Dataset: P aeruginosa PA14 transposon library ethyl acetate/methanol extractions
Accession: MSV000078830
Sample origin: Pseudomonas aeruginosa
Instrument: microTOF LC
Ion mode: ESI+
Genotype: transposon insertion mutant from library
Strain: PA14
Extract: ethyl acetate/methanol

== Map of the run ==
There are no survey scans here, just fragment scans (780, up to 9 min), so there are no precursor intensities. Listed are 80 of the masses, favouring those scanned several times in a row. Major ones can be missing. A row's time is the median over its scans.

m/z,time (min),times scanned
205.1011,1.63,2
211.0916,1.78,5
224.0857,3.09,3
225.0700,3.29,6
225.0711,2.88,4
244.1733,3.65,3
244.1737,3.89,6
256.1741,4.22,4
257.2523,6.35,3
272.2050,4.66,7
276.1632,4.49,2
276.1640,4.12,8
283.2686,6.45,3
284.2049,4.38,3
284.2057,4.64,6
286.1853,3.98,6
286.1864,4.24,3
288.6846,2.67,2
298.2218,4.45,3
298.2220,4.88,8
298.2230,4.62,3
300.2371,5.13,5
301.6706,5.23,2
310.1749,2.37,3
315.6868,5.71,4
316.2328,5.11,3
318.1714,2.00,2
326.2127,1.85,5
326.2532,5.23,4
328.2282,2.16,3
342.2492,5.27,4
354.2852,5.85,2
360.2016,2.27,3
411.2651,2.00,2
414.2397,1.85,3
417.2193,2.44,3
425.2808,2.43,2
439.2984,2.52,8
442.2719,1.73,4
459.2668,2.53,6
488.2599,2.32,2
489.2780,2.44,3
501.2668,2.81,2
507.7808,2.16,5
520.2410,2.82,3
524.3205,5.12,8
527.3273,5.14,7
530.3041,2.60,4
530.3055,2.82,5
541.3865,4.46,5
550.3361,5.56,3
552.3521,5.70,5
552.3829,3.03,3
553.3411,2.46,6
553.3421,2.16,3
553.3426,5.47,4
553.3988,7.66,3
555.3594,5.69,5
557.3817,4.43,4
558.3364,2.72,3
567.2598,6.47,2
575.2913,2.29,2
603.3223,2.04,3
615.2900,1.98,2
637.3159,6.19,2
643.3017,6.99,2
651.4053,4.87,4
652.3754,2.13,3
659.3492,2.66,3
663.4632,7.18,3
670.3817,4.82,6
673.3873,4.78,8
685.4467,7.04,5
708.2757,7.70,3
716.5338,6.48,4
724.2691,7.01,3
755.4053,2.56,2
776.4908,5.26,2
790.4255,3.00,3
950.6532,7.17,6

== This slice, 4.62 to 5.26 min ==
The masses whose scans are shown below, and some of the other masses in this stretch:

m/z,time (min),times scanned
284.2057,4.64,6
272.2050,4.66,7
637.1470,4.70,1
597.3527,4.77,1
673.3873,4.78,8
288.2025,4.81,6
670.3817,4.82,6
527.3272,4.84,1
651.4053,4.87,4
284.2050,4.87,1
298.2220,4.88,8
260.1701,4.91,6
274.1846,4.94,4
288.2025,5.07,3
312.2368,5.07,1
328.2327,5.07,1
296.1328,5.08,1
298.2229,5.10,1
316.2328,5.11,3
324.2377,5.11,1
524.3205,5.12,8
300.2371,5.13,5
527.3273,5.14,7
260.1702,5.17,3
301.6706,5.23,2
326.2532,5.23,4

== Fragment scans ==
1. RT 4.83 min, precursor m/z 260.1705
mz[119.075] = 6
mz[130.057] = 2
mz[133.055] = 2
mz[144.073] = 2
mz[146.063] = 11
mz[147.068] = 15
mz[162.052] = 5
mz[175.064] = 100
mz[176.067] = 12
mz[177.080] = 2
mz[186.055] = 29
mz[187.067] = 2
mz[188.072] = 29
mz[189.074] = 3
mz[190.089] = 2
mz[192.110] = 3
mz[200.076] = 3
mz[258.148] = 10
Likely calcium adduct ion: CaC15H26N+. This scan alone may not settle the call.

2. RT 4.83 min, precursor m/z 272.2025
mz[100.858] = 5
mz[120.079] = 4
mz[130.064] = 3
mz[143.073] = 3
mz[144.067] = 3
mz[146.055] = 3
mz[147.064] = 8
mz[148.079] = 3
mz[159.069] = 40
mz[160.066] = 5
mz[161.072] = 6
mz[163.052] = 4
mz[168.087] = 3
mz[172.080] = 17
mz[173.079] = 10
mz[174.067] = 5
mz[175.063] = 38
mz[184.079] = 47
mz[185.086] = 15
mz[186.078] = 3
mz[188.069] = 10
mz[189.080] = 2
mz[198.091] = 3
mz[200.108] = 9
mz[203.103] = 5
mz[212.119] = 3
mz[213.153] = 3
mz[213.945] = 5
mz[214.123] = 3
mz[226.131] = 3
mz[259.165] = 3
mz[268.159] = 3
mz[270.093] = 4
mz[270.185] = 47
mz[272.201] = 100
Best ion formula, uncertain: C18H26NO+. This scan alone may not settle the call.

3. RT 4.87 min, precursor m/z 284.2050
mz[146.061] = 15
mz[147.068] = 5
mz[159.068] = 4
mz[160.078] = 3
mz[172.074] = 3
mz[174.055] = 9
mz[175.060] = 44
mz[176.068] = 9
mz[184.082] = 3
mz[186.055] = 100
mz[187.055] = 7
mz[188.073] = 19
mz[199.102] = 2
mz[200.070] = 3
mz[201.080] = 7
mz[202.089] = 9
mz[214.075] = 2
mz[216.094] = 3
Likely calcium adduct ion: CaC13H30N3O+.

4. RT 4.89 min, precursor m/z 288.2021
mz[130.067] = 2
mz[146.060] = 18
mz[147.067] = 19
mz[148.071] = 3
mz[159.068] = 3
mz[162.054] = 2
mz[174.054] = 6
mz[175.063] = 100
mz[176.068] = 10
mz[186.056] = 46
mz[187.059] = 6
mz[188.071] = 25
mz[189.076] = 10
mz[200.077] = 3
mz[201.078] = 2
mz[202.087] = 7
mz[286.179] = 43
Likely calcium adduct ion: CaC17H30N+.

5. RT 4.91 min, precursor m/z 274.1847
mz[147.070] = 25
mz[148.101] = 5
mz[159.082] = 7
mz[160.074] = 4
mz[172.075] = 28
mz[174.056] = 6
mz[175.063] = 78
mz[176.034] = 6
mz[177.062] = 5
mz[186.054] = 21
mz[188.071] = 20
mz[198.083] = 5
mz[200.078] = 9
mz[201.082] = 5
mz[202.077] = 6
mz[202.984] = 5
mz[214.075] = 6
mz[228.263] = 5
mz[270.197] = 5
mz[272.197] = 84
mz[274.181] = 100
C17H24NO2+; most likely C17H23NO2 as [M+H]+. No structure assigned.

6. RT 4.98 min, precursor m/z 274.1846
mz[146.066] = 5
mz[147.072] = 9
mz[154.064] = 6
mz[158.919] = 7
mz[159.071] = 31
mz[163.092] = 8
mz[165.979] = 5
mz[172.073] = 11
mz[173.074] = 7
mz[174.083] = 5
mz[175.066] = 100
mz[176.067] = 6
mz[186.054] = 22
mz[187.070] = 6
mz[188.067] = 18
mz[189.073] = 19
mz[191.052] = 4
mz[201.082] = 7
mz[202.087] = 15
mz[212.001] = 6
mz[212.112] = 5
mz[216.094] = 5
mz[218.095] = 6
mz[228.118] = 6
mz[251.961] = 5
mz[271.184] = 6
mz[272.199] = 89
Likely calcium adduct ion: CaC16H28N+. This scan alone may not settle the call.

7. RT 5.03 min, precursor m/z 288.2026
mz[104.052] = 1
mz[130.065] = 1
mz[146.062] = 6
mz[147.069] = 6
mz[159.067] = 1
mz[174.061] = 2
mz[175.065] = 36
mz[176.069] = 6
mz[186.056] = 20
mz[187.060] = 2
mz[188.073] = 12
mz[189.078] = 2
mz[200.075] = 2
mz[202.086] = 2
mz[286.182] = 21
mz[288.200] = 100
Likely calcium adduct ion: CaC17H30N+.

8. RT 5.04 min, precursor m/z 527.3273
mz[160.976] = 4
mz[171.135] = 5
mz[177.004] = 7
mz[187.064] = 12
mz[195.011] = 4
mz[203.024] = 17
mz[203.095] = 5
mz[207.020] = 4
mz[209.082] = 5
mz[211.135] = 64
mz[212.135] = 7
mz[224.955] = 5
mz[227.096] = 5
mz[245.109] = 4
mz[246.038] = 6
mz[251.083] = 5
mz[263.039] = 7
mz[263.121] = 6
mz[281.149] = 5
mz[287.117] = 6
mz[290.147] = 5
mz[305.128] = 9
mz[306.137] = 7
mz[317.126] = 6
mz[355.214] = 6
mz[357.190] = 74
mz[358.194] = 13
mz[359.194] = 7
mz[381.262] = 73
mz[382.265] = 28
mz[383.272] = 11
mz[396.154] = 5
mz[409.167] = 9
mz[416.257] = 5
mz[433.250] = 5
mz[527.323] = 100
Likely Rha-C10-C10, CCCCCCCC(CC(=O)O)OC(=O)CC(CCCCCCC)OC1OC(C)C(O)C(O)C1O or a close isomer (C26H48O9, [M+Na]+). Class: Fatty Acyls.
Fragment ions: 177.004 C5H5O7+; 209.082 C11H13O4+; 211.135 C12H19O3+; 317.126 C14H21O8+; 355.214 C19H31O6+; 527.323 C26H48NaO9+ (precursor)

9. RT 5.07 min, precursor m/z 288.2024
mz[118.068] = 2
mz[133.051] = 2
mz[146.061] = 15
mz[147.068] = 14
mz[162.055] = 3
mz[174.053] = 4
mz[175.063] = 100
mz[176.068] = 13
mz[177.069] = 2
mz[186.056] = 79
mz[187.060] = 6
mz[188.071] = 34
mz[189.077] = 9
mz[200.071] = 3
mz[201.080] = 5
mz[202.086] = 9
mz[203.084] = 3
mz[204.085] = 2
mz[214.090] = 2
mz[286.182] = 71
Likely calcium adduct ion: CaC17H30N+.

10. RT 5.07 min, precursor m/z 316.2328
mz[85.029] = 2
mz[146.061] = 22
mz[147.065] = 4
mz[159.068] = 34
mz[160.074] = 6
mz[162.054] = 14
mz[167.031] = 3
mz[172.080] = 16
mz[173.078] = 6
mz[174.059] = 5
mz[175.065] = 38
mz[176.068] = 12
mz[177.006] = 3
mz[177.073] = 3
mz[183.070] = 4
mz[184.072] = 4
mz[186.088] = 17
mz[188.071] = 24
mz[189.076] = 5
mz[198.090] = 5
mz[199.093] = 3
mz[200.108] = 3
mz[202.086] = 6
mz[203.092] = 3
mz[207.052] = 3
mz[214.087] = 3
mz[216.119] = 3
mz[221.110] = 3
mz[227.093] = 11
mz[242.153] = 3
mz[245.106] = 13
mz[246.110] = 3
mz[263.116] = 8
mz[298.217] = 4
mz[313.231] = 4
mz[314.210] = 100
C20H30NO2+; most likely C20H29NO2 as [M+H]+. No structure assigned.

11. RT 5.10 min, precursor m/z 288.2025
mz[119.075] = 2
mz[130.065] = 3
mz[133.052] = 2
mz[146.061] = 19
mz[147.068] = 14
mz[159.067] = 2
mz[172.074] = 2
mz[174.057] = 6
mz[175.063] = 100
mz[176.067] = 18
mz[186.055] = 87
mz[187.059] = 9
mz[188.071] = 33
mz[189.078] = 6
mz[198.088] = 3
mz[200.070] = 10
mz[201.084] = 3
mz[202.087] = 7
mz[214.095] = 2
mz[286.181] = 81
Likely calcium adduct ion: CaC17H30N+.

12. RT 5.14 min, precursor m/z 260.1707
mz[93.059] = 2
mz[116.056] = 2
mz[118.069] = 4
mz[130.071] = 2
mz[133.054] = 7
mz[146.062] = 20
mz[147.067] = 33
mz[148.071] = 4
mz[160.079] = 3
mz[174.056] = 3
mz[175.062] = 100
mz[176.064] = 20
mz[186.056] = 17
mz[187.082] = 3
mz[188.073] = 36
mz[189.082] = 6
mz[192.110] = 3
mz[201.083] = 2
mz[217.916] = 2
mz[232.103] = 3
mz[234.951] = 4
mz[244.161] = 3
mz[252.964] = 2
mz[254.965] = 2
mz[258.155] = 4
Likely calcium adduct ion: CaC15H26N+. This scan alone may not settle the call.

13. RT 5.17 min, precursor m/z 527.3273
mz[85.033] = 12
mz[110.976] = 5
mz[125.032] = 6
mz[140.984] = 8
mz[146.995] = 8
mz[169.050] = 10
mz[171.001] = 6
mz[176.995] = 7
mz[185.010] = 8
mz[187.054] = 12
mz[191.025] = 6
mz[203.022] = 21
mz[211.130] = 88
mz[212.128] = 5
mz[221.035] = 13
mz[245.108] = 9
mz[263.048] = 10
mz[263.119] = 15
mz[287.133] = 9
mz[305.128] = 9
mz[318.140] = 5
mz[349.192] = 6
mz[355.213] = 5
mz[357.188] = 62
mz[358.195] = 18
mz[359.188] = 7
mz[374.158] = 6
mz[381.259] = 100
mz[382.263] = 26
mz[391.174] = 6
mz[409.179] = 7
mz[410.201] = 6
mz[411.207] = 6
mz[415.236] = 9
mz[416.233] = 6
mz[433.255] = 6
Likely Rha-C10-C10, CCCCCCCC(CC(=O)O)OC(=O)CC(CCCCCCC)OC1OC(C)C(O)C(O)C1O or a close isomer (C26H48O9, [M+Na]+). Class: Fatty Acyls.
Fragment ions: 169.050 C8H9O4+; 185.010 C7H5O6+; 211.130 C10H20NaO3+; 287.133 C10H23O9+; 381.259 C20H38NaO5+; 415.236 C21H35O8+

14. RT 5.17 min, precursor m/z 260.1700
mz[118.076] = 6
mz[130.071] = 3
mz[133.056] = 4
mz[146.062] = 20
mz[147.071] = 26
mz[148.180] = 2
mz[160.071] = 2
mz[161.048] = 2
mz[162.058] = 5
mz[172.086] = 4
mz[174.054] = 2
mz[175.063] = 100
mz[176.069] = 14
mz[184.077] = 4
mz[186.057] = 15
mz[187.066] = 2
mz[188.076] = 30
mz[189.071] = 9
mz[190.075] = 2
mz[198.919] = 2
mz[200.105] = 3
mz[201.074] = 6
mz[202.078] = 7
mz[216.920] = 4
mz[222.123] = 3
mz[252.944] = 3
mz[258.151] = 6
Likely calcium adduct ion: CaC15H26N+. This scan alone may not settle the call.

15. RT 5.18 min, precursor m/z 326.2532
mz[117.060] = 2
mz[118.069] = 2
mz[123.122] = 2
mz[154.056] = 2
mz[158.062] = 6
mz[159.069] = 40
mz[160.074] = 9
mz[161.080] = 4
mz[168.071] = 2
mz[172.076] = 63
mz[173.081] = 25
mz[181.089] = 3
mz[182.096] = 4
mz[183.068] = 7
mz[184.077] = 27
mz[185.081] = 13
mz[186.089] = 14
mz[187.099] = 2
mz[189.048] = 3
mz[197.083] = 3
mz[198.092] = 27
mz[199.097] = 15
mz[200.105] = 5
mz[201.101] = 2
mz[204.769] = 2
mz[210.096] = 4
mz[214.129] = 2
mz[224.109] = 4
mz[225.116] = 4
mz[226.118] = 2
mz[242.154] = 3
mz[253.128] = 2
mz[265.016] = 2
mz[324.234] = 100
C22H32NO+; most likely C22H31NO as [M+H]+. No structure assigned.
Candidates for C22H31NO [M+H]+, with the chance of each: 0.14 3-[(E)-dodec-1-enyl]-2-methyl-1H-quinolin-4-one, CCCCCCCCCCC=Cc1c(C)[nH]c2ccccc2c1=O; 0.07 2-[(E)-tridec-4-enyl]-1H-quinolin-4-one, CCCCCCCCC=CCCCc1cc(=O)c2ccccc2[nH]1; 0.05 2-[(Z)-dodec-5-enyl]-1-methylquinolin-4-one, CCCCCCC=CCCCCc1cc(=O)c2ccccc2n1C; 0.04 2-[(E)-dodec-1-enyl]-1-methylquinolin-4-one, CCCCCCCCCCC=Cc1cc(=O)c2ccccc2n1C; 0.03 1-ethyl-2-[(E)-undec-1-enyl]quinolin-4-one, CCCCCCCCCC=Cc1cc(=O)c2ccccc2n1CC; 0.67 something else
Fragment ions: 172.076 C11H10NO+; 182.096 C13H12N+; 184.077 C12H10NO+; 186.089 C12H12NO+; 198.092 C13H12NO+; 200.105 C13H14NO+

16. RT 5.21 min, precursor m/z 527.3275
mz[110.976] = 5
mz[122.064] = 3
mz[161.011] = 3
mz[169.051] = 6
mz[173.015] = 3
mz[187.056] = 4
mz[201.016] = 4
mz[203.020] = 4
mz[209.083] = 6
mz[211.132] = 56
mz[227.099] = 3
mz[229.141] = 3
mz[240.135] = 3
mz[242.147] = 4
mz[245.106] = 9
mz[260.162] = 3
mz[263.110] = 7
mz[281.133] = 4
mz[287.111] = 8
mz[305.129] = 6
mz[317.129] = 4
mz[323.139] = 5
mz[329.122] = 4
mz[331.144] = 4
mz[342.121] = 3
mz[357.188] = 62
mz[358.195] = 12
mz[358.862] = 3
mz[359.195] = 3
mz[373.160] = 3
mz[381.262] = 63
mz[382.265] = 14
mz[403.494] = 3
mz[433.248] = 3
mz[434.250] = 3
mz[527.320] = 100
Likely Rha-C10-C10, CCCCCCCC(CC(=O)O)OC(=O)CC(CCCCCCC)OC1OC(C)C(O)C(O)C1O or a close isomer (C26H48O9, [M+Na]+). Class: Fatty Acyls.
Fragment ions: 169.051 C8H9O4+; 203.020 C7H7O7+; 209.083 C11H13O4+; 329.122 C13H22NaO8+; 433.248 C21H37O9+ loss of C5H11Na; 527.320 C26H48NaO9+ (precursor)

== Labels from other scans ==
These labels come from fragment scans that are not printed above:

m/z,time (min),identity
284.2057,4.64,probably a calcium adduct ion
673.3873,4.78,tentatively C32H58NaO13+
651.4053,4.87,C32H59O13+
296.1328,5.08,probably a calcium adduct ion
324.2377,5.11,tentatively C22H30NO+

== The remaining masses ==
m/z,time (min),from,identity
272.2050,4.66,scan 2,tentatively C18H26NO+
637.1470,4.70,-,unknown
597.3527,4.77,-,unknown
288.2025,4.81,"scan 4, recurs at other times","probably a calcium adduct ion (perhaps background, or a peak's tail)"
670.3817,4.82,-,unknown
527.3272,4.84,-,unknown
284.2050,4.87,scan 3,probably a calcium adduct ion
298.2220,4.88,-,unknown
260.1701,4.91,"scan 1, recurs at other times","probably a calcium adduct ion (perhaps background, or a peak's tail)"
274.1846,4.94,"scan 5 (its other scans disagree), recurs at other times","probably C17H23NO2 [M+H]+ (perhaps background, or a peak's tail)"
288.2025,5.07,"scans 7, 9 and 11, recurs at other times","probably a calcium adduct ion (perhaps background, or a peak's tail)"
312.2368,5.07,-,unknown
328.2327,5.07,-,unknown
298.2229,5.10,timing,probably [M+H-H2O]+ of the molecule that gives 316.2328 (C20H29NO2)
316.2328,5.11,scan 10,probably C20H29NO2 [M+H]+
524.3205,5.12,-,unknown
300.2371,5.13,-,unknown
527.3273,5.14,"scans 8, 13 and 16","likely Rha-C10-C10 or an isomer, C26H48O9 [M+Na]+"
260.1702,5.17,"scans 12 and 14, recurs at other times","probably a calcium adduct ion (perhaps background, or a peak's tail)"
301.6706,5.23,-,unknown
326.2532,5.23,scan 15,probably C22H31NO [M+H]+

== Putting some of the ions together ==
- At 5.11 min, 2 masses probably come from one molecule, C20H29NO2: 316.2328 [M+H]+ and 298.2229 [M+H-H2O]+.